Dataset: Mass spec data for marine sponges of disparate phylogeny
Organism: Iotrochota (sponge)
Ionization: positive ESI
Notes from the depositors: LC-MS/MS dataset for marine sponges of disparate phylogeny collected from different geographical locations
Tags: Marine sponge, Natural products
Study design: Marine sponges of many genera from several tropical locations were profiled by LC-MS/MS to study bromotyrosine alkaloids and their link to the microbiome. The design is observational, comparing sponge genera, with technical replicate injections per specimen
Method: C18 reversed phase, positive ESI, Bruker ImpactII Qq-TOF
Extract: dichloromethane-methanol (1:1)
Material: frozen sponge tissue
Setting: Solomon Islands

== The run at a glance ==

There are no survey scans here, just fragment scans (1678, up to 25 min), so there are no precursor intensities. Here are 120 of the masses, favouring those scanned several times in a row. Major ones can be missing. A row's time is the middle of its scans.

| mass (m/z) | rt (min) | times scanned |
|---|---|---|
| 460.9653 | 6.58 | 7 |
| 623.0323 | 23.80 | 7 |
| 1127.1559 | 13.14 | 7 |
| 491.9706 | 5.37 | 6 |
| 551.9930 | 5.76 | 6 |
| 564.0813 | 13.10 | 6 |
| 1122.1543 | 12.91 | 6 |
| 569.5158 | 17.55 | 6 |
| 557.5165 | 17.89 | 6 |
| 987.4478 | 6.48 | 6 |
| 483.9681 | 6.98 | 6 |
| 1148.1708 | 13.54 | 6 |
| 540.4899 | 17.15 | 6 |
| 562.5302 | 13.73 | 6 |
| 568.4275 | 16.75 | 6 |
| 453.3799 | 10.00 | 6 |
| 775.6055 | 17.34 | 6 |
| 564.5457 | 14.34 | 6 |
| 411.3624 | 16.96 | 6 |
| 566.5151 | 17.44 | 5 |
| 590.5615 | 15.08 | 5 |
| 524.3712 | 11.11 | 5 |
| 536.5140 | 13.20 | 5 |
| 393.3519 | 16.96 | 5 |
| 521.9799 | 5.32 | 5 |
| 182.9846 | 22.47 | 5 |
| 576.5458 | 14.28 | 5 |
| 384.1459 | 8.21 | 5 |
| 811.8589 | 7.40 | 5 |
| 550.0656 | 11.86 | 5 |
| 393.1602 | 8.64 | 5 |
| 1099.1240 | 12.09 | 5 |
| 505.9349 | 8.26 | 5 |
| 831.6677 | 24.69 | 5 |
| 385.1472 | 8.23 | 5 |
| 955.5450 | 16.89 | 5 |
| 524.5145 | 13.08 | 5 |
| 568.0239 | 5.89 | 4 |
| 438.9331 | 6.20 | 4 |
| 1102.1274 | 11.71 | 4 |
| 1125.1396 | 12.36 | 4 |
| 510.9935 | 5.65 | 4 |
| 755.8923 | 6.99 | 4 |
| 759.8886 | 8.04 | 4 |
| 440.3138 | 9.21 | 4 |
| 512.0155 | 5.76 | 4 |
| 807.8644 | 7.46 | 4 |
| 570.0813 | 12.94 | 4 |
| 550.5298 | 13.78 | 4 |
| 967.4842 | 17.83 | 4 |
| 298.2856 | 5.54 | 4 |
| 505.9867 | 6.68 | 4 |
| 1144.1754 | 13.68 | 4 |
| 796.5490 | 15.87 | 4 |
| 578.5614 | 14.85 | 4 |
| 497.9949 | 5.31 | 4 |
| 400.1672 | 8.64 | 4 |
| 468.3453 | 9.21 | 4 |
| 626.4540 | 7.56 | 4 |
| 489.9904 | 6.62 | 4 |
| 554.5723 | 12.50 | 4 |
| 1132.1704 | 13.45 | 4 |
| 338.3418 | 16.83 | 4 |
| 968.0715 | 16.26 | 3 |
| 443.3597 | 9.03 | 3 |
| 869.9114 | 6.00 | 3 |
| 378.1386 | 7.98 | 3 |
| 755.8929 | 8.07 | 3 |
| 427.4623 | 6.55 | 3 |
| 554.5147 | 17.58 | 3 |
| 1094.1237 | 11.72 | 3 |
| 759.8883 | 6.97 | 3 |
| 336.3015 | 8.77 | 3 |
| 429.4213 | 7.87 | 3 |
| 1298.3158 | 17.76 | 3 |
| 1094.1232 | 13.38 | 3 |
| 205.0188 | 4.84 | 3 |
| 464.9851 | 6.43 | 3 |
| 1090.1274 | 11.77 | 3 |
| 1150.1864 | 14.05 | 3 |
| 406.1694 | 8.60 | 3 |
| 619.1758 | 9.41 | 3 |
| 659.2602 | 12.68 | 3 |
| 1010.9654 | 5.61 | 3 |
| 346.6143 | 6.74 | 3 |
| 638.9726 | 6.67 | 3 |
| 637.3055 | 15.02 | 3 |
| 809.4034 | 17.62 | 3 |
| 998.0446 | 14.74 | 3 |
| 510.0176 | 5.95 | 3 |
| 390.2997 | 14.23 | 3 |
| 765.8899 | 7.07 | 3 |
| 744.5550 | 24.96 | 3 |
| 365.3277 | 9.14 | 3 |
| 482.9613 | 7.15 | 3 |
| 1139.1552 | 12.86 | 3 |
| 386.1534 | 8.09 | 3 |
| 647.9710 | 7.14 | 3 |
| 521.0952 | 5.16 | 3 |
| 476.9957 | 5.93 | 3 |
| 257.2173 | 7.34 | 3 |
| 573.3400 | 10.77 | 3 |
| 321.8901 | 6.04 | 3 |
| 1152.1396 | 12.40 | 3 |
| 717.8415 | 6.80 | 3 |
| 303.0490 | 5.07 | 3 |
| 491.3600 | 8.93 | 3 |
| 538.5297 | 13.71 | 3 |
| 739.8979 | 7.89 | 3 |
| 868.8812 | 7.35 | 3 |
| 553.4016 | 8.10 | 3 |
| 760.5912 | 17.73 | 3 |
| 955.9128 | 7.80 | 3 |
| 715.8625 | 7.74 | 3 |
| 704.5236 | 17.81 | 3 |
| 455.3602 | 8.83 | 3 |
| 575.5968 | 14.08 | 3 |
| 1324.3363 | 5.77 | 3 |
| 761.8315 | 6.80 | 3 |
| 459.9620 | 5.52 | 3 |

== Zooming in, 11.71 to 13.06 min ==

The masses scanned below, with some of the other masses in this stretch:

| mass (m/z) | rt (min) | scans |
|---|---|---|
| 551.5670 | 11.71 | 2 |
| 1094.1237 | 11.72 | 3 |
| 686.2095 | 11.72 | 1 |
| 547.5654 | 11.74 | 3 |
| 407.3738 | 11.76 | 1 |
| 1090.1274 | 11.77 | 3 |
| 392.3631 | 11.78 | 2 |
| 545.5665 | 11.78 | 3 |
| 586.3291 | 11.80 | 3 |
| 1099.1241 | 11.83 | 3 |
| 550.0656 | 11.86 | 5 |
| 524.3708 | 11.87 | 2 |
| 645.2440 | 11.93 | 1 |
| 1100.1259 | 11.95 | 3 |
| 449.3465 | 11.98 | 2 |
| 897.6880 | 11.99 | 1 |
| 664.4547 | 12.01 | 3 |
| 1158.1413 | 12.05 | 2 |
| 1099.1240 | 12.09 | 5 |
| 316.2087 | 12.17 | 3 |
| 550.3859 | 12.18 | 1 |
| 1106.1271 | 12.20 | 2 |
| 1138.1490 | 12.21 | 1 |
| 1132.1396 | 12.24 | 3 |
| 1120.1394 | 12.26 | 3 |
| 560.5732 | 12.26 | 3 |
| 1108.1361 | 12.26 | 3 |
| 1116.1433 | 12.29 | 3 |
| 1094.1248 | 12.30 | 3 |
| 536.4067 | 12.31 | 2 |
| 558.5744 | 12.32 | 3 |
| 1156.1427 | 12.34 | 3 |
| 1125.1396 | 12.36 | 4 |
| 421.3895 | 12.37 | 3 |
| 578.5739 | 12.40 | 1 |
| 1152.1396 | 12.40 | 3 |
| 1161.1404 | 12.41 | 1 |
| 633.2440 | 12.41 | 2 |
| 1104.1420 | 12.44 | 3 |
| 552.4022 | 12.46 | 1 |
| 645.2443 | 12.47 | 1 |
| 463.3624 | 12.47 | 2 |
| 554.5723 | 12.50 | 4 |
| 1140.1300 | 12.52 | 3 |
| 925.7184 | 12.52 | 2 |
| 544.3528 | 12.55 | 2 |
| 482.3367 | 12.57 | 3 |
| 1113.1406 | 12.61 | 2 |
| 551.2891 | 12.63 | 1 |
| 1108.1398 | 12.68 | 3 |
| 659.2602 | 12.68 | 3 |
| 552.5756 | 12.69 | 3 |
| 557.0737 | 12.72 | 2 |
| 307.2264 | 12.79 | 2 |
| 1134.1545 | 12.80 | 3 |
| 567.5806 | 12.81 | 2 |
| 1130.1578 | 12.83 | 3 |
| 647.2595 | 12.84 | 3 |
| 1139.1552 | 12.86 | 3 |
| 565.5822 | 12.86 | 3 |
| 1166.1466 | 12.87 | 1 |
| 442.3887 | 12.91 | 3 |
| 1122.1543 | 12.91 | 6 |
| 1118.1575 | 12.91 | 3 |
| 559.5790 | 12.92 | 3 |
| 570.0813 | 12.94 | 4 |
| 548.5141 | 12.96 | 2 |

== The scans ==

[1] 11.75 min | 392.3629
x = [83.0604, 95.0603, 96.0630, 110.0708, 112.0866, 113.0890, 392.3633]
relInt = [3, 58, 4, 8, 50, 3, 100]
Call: Likely formula C24H45N3O ([M+H]+, ion C24H46N3O+). Likely class: Fatty Acyls.
Peaks: 83.0604 C4H7N2+; 95.0603 C5H7N2+; 110.0708 C5H8N3+; 112.0866 C5H10N3+; 392.3633 C24H46N3O+ precursor

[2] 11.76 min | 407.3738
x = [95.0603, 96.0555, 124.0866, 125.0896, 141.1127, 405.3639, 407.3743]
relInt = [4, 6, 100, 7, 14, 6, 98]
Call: Likely formula C24H46N4O ([M+H]+, ion C24H47N4O+).
Peaks: 95.0603 C5H7N2+; 96.0555 C4H6N3+; 124.0866 C6H10N3+; 141.1127 C6H13N4+; 407.3743 C24H47N4O+ precursor
Candidates for C24H46N4O [M+H]+, with the chance of each: CCCCCCCCCCCCCCCCCC(=O)NCCCc1cnc(N)[nH]1 (in silico) 0.19; other 0.81

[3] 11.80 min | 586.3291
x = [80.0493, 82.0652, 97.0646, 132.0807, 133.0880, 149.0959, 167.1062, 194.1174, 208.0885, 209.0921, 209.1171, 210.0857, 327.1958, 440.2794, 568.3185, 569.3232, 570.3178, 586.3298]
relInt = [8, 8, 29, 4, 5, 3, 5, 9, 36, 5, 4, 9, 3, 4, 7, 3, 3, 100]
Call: Mass differences fit H2O to 568.3185. By mass alone: 149.0959 C10H13O+, 132.0807 C9H10N+, 82.0652 C5H8N+, 80.0493 C5H6N+. Candidate ion formulas, none certain: C35H44N3O5+, score 0.09.

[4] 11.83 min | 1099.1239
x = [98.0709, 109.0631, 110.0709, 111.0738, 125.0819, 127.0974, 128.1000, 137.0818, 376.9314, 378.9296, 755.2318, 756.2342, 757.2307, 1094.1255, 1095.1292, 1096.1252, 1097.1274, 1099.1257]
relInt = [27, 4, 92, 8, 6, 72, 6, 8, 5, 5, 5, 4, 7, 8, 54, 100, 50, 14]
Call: By mass alone: 127.0974 C5H11N4+, 110.0709 C5H8N3+, 98.0709 C4H8N3+. Often a marker: 110.0709 (histidine immonium); isomers are possible.

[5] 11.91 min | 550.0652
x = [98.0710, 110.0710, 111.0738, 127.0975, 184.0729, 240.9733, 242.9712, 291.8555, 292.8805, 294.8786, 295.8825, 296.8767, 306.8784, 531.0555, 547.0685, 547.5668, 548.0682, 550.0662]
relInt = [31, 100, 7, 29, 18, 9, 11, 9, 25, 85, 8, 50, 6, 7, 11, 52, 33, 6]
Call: By mass alone: 127.0975 C5H11N4+, 110.0710 C5H8N3+, 98.0710 C4H8N3+. Often a marker: 110.0710 (histidine immonium); isomers are possible.

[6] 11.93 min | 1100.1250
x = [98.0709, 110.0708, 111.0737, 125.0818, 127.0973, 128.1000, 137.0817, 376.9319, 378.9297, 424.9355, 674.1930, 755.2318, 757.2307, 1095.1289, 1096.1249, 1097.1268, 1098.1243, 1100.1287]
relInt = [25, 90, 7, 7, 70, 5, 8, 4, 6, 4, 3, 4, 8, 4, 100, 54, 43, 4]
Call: By mass alone: 127.0973 C5H11N4+, 125.0818 C5H9N4+, 110.0708 C5H8N3+, 98.0709 C4H8N3+. Often a marker: 110.0708 (histidine immonium); isomers are possible.

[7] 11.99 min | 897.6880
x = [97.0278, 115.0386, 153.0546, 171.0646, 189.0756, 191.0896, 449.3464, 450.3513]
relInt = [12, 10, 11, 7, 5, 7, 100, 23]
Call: Likely formula C24H48O7 ([2M+H]+, ion C48H97O14+). Another ion of the same compound would help confirm this.
Peaks: 97.0278 C5H5O2+; 115.0386 C5H7O3+; 153.0546 C8H9O3+; 171.0646 C8H11O4+; 189.0756 C8H13O5+; 449.3464 C24H49O7+

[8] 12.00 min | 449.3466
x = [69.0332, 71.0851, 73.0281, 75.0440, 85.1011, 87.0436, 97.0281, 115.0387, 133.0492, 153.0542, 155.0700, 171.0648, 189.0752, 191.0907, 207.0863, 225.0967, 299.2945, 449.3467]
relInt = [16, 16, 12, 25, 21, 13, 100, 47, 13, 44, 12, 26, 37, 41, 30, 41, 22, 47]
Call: Appears at about the same time as scan 7, and together they fit one molecule, C24H48O7, as [2M+H]+ there and [M+H]+ here. [M+H]+ of C24H48O7; a weak lead is CCCCCCCCCCCCCCCCOCC(O)COC1C(O)C(O)C(O)C1O or something close to it.
Peaks: 69.0332 C4H5O+; 71.0851 C5H11+; 73.0281 C3H5O2+; 75.0440 C3H7O2+; 85.1011 C6H13+; 87.0436 C4H7O2+; 97.0281 C5H5O2+; 115.0387 C5H7O3+; 133.0492 C5H9O4+; 153.0542 C8H9O3+; 155.0700 C8H11O3+; 171.0648 C8H11O4+; 189.0752 C8H13O5+; 191.0907 C8H15O5+; 207.0863 C8H15O6+; 225.0967 C8H17O7+; 299.2945 C19H39O2+; 449.3467 C24H49O7+ precursor
Candidates for C24H48O7 [M+H]+, with the chance of each: CCCCCCCCCCCCCCCCOCC(O)COC1C(O)C(O)C(O)C1O 0.21; CCCCCC(C)CCCCCCCCCOCC(O)COC1C(O)C(O)C(O)C1O 0.05; other 0.74

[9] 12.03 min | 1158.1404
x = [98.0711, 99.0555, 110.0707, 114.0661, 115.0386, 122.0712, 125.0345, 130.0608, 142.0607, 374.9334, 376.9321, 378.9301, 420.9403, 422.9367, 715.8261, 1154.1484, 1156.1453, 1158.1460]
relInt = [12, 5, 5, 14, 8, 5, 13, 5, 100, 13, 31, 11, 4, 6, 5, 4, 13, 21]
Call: By mass alone: 142.0607 C5H8N3O2+, 125.0345 C5H5N2O2+, 115.0386 C5H7O3+.

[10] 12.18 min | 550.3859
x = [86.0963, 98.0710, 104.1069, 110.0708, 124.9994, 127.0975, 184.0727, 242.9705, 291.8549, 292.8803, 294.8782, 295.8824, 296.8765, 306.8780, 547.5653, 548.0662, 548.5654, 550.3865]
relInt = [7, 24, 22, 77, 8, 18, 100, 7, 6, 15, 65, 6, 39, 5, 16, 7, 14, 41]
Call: LPC 20:1, C28H56NO7P, [M+H]+; lysophosphatidylcholine by its class-specific fragments.
Peaks: 86.0963 C5H12N+; 104.1069 C5H14NO+; 124.9994 C2H6O4P+; 184.0727 C5H15NO4P+; 550.3865 C28H57NO7P+ precursor

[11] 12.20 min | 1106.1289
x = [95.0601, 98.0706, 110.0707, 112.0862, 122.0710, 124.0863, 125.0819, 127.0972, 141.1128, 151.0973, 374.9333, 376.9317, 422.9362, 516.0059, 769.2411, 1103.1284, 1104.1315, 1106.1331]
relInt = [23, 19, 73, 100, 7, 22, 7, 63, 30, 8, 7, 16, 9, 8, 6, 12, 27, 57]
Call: By mass alone: 141.1128 C6H13N4+, 127.0972 C5H11N4+, 125.0819 C5H9N4+, 124.0863 C6H10N3+, 122.0710 C6H8N3+, 112.0862 C5H10N3+, 110.0707 C5H8N3+, 98.0706 C4H8N3+, 95.0601 C5H7N2+. Often a marker: 110.0707 (histidine immonium); isomers are possible.

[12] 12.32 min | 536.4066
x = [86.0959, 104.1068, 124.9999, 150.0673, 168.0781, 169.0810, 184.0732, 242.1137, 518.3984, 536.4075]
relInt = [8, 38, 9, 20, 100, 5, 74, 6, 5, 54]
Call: Ion formula C28H59NO6P+; adduct and structure open.
Peaks: 86.0959 C5H12N+; 104.1068 C5H14NO+; 124.9999 C2H6O4P+; 168.0781 C5H15NO3P+; 184.0732 C5H15NO4P+; 242.1137 C8H21NO5P+; 518.3984 C28H57NO5P+ (loss of H2O); 536.4075 C28H59NO6P+ precursor

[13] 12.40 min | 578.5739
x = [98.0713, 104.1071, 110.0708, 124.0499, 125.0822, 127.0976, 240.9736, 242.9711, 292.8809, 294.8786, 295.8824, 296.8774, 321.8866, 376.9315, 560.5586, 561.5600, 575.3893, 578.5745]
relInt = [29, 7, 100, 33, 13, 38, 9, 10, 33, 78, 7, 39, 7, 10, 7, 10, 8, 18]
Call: By mass alone: 124.0499 C5H6N3O+, 110.0708 C5H8N3+, 104.1071 C5H14NO+. Often a marker: 110.0708 (histidine immonium); isomers are possible.

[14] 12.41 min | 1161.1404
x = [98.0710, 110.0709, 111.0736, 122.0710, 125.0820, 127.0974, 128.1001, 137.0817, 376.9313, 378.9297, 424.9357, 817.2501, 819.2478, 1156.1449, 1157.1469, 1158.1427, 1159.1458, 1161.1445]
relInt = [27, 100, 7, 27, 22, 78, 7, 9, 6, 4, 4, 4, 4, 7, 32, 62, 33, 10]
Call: By mass alone: 127.0974 C5H11N4+, 122.0710 C6H8N3+, 110.0709 C5H8N3+, 98.0710 C4H8N3+. Often a marker: 110.0709 (histidine immonium); isomers are possible.

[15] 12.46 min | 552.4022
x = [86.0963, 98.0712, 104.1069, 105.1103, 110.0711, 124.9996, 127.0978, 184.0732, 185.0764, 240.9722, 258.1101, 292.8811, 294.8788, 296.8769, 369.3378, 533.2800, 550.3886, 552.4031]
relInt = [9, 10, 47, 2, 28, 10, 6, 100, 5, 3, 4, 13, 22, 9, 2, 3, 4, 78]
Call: LPC 20:0, C28H58NO7P, [M+H]+; lysophosphatidylcholine by its class-specific fragments. Branching and the place of the chain on the backbone are not determined.
Peaks: 86.0963 C5H12N+; 104.1069 C5H14NO+; 124.9996 C2H6O4P+; 184.0732 C5H15NO4P+; 258.1101 C8H21NO6P+; 552.4031 C28H59NO7P+ precursor

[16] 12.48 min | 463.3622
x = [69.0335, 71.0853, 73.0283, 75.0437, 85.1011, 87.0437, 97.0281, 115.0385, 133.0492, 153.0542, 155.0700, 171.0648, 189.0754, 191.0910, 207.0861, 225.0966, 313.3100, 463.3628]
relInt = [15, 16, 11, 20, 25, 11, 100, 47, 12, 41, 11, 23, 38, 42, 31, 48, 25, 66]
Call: Likely formula C25H50O7 ([M+H]+, ion C25H51O7+).
Peaks: 69.0335 C4H5O+; 71.0853 C5H11+; 73.0283 C3H5O2+; 75.0437 C3H7O2+; 85.1011 C6H13+; 87.0437 C4H7O2+; 97.0281 C5H5O2+; 115.0385 C5H7O3+; 133.0492 C5H9O4+; 153.0542 C8H9O3+; 155.0700 C8H11O3+; 171.0648 C8H11O4+; 189.0754 C8H13O5+; 191.0910 C8H15O5+; 207.0861 C8H15O6+; 225.0966 C8H17O7+; 313.3100 C20H41O2+; 463.3628 C25H51O7+ precursor
Candidates for C25H50O7 [M+H]+, with the chance of each: sacrotride A, CCCCCCC(C)CCCCCCCCCOCC(O)COC1C(O)C(O)C(O)C1O 0.26; CC(C)CCCCCCCCCCCCCCOCC(O)COC1C(O)C(O)C(O)C1O 0.13; other 0.61

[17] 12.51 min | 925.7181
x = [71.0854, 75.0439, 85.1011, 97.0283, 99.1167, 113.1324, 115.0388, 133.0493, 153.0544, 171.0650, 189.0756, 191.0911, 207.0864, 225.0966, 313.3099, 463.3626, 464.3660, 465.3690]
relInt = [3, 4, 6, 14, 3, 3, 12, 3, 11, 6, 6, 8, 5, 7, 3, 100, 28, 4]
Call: Elutes with scan 16, and the two masses fit one molecule, C25H50O7, as [M+H]+ there and [2M+H]+ here. The ion is then C50H101O14+.
Peaks: 75.0439 C3H7O2+; 85.1011 C6H13+; 97.0283 C5H5O2+; 115.0388 C5H7O3+; 153.0544 C8H9O3+; 171.0650 C8H11O4+; 189.0756 C8H13O5+; 191.0911 C8H15O5+; 207.0864 C8H15O6+; 225.0966 C8H17O7+; 463.3626 C25H51O7+

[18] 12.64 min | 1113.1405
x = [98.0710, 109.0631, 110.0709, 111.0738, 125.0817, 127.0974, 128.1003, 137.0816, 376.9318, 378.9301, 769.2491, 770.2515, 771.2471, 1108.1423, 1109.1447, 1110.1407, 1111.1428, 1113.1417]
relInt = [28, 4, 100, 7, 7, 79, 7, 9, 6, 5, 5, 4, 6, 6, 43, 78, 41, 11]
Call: By mass alone: 127.0974 C5H11N4+, 125.0817 C5H9N4+, 110.0709 C5H8N3+, 98.0710 C4H8N3+. Often a marker: 110.0709 (histidine immonium); isomers are possible.

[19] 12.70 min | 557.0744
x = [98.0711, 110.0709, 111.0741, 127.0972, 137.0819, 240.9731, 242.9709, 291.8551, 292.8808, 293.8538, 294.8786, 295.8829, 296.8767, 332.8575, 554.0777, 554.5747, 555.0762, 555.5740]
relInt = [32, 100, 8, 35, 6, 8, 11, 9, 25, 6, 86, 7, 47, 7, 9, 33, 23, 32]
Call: Reads as inorganic or metal-containing ion.

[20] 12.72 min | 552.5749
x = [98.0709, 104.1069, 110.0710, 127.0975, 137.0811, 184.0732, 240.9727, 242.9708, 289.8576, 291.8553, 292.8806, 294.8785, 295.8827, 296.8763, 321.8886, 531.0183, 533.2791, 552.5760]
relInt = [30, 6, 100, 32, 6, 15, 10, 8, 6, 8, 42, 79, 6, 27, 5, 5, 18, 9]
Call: By mass alone: 127.0975 C5H11N4+, 110.0710 C5H8N3+, 104.1069 C5H14NO+, 98.0709 C4H8N3+. Often a marker: 110.0710 (histidine immonium); isomers are possible.

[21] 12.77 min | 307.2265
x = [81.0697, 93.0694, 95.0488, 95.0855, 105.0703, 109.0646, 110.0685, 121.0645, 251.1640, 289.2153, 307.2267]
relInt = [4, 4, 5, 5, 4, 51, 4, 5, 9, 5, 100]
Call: Ion formula C19H31O3+; adduct and structure open.
Peaks: 81.0697 C6H9+; 93.0694 C7H9+; 95.0488 C6H7O+; 95.0855 C7H11+; 105.0703 C8H9+; 109.0646 C7H9O+; 121.0645 C8H9O+; 251.1640 C15H23O3+ (loss of C4H8); 289.2153 C19H29O2+ (loss of H2O); 307.2267 C19H31O3+ precursor

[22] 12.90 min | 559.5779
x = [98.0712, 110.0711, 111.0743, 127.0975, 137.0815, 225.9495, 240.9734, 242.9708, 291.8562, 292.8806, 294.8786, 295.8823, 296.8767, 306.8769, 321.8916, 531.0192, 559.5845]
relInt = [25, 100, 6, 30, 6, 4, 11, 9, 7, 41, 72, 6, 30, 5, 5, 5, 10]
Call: Reads as inorganic or metal-containing ion.

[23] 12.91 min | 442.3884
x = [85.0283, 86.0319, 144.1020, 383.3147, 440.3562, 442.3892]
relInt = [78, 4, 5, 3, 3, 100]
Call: CAR 19:0, C26H51NO4, [M+H]+; acylcarnitine by its class-specific fragments. Branching and the place of the chain on the backbone are not determined.
Peaks: 85.0283 C4H5O2+; 144.1020 C7H14NO2+; 442.3892 C26H52NO4+ precursor

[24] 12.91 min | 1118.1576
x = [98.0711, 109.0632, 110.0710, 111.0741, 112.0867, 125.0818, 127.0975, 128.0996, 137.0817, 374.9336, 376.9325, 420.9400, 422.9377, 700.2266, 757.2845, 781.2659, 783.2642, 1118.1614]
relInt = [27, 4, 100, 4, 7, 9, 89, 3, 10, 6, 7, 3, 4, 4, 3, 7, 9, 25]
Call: By mass alone: 127.0975 C5H11N4+, 125.0818 C5H9N4+, 110.0710 C5H8N3+. Often a marker: 110.0710 (histidine immonium); isomers are possible.

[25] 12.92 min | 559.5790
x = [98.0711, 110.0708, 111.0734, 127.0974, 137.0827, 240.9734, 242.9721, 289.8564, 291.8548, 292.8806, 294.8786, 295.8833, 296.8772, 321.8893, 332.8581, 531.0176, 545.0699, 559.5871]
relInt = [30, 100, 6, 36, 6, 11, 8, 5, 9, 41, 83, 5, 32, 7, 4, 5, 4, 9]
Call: Reads as inorganic or metal-containing ion.

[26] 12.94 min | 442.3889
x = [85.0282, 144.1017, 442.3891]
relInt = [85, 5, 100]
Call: Ion formula C26H52NO4+; adduct and structure open. Likely class: Fatty Acyls.
Peaks: 85.0282 C4H5O2+; 144.1017 C7H14NO2+; 442.3891 C26H52NO4+ precursor

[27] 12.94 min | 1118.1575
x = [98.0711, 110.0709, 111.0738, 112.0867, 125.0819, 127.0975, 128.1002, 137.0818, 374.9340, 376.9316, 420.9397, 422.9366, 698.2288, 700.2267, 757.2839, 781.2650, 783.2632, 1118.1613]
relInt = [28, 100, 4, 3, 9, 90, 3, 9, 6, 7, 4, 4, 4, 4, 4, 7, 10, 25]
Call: By mass alone: 127.0975 C5H11N4+, 125.0819 C5H9N4+, 110.0709 C5H8N3+. Often a marker: 110.0709 (histidine immonium); isomers are possible.

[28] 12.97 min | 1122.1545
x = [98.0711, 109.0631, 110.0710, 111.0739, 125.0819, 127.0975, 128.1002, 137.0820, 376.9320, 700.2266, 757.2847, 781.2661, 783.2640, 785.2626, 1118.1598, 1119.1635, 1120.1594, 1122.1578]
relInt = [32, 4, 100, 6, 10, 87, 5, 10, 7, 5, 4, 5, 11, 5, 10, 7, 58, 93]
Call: By mass alone: 127.0975 C5H11N4+, 125.0819 C5H9N4+, 110.0710 C5H8N3+. Often a marker: 110.0710 (histidine immonium); isomers are possible.

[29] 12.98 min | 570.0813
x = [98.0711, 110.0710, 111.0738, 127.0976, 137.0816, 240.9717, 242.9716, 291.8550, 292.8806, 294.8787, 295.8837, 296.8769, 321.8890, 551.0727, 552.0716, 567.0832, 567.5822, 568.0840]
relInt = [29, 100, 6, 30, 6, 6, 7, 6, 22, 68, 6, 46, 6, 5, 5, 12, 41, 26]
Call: Reads as inorganic or metal-containing ion.

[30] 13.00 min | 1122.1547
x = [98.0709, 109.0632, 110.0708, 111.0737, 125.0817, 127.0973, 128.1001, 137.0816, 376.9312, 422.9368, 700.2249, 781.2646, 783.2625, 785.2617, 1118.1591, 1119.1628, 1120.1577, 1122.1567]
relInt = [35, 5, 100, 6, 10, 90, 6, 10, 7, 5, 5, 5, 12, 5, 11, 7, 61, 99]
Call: By mass alone: 127.0973 C5H11N4+, 125.0817 C5H9N4+, 110.0708 C5H8N3+, 98.0709 C4H8N3+. Often a marker: 110.0708 (histidine immonium); isomers are possible.

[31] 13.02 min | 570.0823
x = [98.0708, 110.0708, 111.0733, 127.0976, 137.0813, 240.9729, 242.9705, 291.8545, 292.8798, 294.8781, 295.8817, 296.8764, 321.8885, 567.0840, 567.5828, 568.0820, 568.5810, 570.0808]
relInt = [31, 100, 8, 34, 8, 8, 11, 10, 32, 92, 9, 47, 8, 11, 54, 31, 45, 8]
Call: Reads as inorganic or metal-containing ion.

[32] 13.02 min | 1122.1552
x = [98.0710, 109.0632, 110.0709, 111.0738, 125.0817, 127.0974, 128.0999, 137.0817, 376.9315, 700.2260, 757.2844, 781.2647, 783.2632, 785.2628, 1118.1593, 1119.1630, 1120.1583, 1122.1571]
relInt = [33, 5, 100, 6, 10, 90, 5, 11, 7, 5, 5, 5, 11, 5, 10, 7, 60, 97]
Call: By mass alone: 127.0974 C5H11N4+, 125.0817 C5H9N4+, 110.0709 C5H8N3+, 98.0710 C4H8N3+. Often a marker: 110.0709 (histidine immonium); isomers are possible.

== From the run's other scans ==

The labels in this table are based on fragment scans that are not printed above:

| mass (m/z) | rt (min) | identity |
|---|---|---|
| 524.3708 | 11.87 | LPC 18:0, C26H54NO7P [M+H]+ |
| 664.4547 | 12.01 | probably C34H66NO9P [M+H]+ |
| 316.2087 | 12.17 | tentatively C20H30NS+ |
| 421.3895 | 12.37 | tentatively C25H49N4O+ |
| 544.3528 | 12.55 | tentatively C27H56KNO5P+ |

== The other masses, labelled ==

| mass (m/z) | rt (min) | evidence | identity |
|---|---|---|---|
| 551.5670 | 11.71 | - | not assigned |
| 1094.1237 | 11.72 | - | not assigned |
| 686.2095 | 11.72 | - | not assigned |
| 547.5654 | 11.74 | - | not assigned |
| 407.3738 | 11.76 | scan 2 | probably C24H46N4O [M+H]+ |
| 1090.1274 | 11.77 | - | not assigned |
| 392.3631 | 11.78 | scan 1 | probably C24H45N3O [M+H]+ |
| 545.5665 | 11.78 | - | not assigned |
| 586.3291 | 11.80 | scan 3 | not assigned |
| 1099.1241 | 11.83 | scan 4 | not assigned |
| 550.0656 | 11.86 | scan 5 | not assigned |
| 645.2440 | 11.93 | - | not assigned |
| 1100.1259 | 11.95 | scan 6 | not assigned |
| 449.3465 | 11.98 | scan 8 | tentatively CCCCCCCCCCCCCCCCOCC(O)COC1C(O)C(O)C(O)C1O or an isomer, C24H48O7 [M+H]+ |
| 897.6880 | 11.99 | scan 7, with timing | probably [2M+H]+ of the molecule that gives 449.3465 (tentatively CCCCCCCCCCCCCCCCOCC(O)COC1C(O)C(O)C(O)C1O or an isomer) |
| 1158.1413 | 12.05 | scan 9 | not assigned |
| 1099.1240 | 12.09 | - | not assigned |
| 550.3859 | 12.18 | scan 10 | LPC 20:1, C28H56NO7P [M+H]+ |
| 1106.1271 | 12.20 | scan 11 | not assigned |
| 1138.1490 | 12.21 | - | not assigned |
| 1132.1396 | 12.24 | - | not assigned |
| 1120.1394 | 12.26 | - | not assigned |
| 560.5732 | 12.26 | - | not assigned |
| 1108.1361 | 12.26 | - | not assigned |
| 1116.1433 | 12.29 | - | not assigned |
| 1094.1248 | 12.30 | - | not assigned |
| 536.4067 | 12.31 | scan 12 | C28H59NO6P+ |
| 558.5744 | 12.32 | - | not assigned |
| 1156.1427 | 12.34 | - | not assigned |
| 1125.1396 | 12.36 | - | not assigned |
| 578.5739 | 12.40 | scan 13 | not assigned |
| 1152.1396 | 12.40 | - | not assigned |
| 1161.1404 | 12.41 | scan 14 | not assigned |
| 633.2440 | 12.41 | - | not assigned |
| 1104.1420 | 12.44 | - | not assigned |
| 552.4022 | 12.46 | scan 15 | LPC 20:0, C28H58NO7P [M+H]+ |
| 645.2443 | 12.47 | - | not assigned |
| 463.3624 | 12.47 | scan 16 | probably C25H50O7 [M+H]+ |
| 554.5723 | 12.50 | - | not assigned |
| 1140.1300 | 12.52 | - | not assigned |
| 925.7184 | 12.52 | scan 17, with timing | probably [2M+H]+ of the molecule that gives 463.3624 (C25H50O7) |
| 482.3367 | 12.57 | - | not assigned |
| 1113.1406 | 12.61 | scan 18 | not assigned |
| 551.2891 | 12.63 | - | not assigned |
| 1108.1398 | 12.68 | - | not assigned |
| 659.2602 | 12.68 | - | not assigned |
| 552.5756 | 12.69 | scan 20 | not assigned |
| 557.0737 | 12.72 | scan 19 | probably an inorganic or metal-containing ion |
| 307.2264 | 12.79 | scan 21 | C19H31O3+ |
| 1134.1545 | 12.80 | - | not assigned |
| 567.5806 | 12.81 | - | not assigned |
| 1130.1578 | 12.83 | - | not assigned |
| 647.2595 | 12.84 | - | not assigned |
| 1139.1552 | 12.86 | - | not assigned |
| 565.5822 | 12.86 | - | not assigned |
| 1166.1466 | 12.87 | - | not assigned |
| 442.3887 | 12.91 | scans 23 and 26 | CAR 19:0, C26H51NO4 [M+H]+ |
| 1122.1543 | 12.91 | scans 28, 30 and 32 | not assigned |
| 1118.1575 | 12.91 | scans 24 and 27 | not assigned |
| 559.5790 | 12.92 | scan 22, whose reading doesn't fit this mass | not assigned |
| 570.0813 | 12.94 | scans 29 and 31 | probably an inorganic or metal-containing ion |
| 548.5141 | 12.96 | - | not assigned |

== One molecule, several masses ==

- At 11.98 min, 2 masses probably come from one molecule, tentatively CCCCCCCCCCCCCCCCOCC(O)COC1C(O)C(O)C(O)C1O or an isomer (C24H48O7): 449.3465 [M+H]+ and 897.6880 [2M+H]+.
- At 12.47 min, 2 masses probably come from one molecule, C25H50O7: 463.3624 [M+H]+ and 925.7184 [2M+H]+.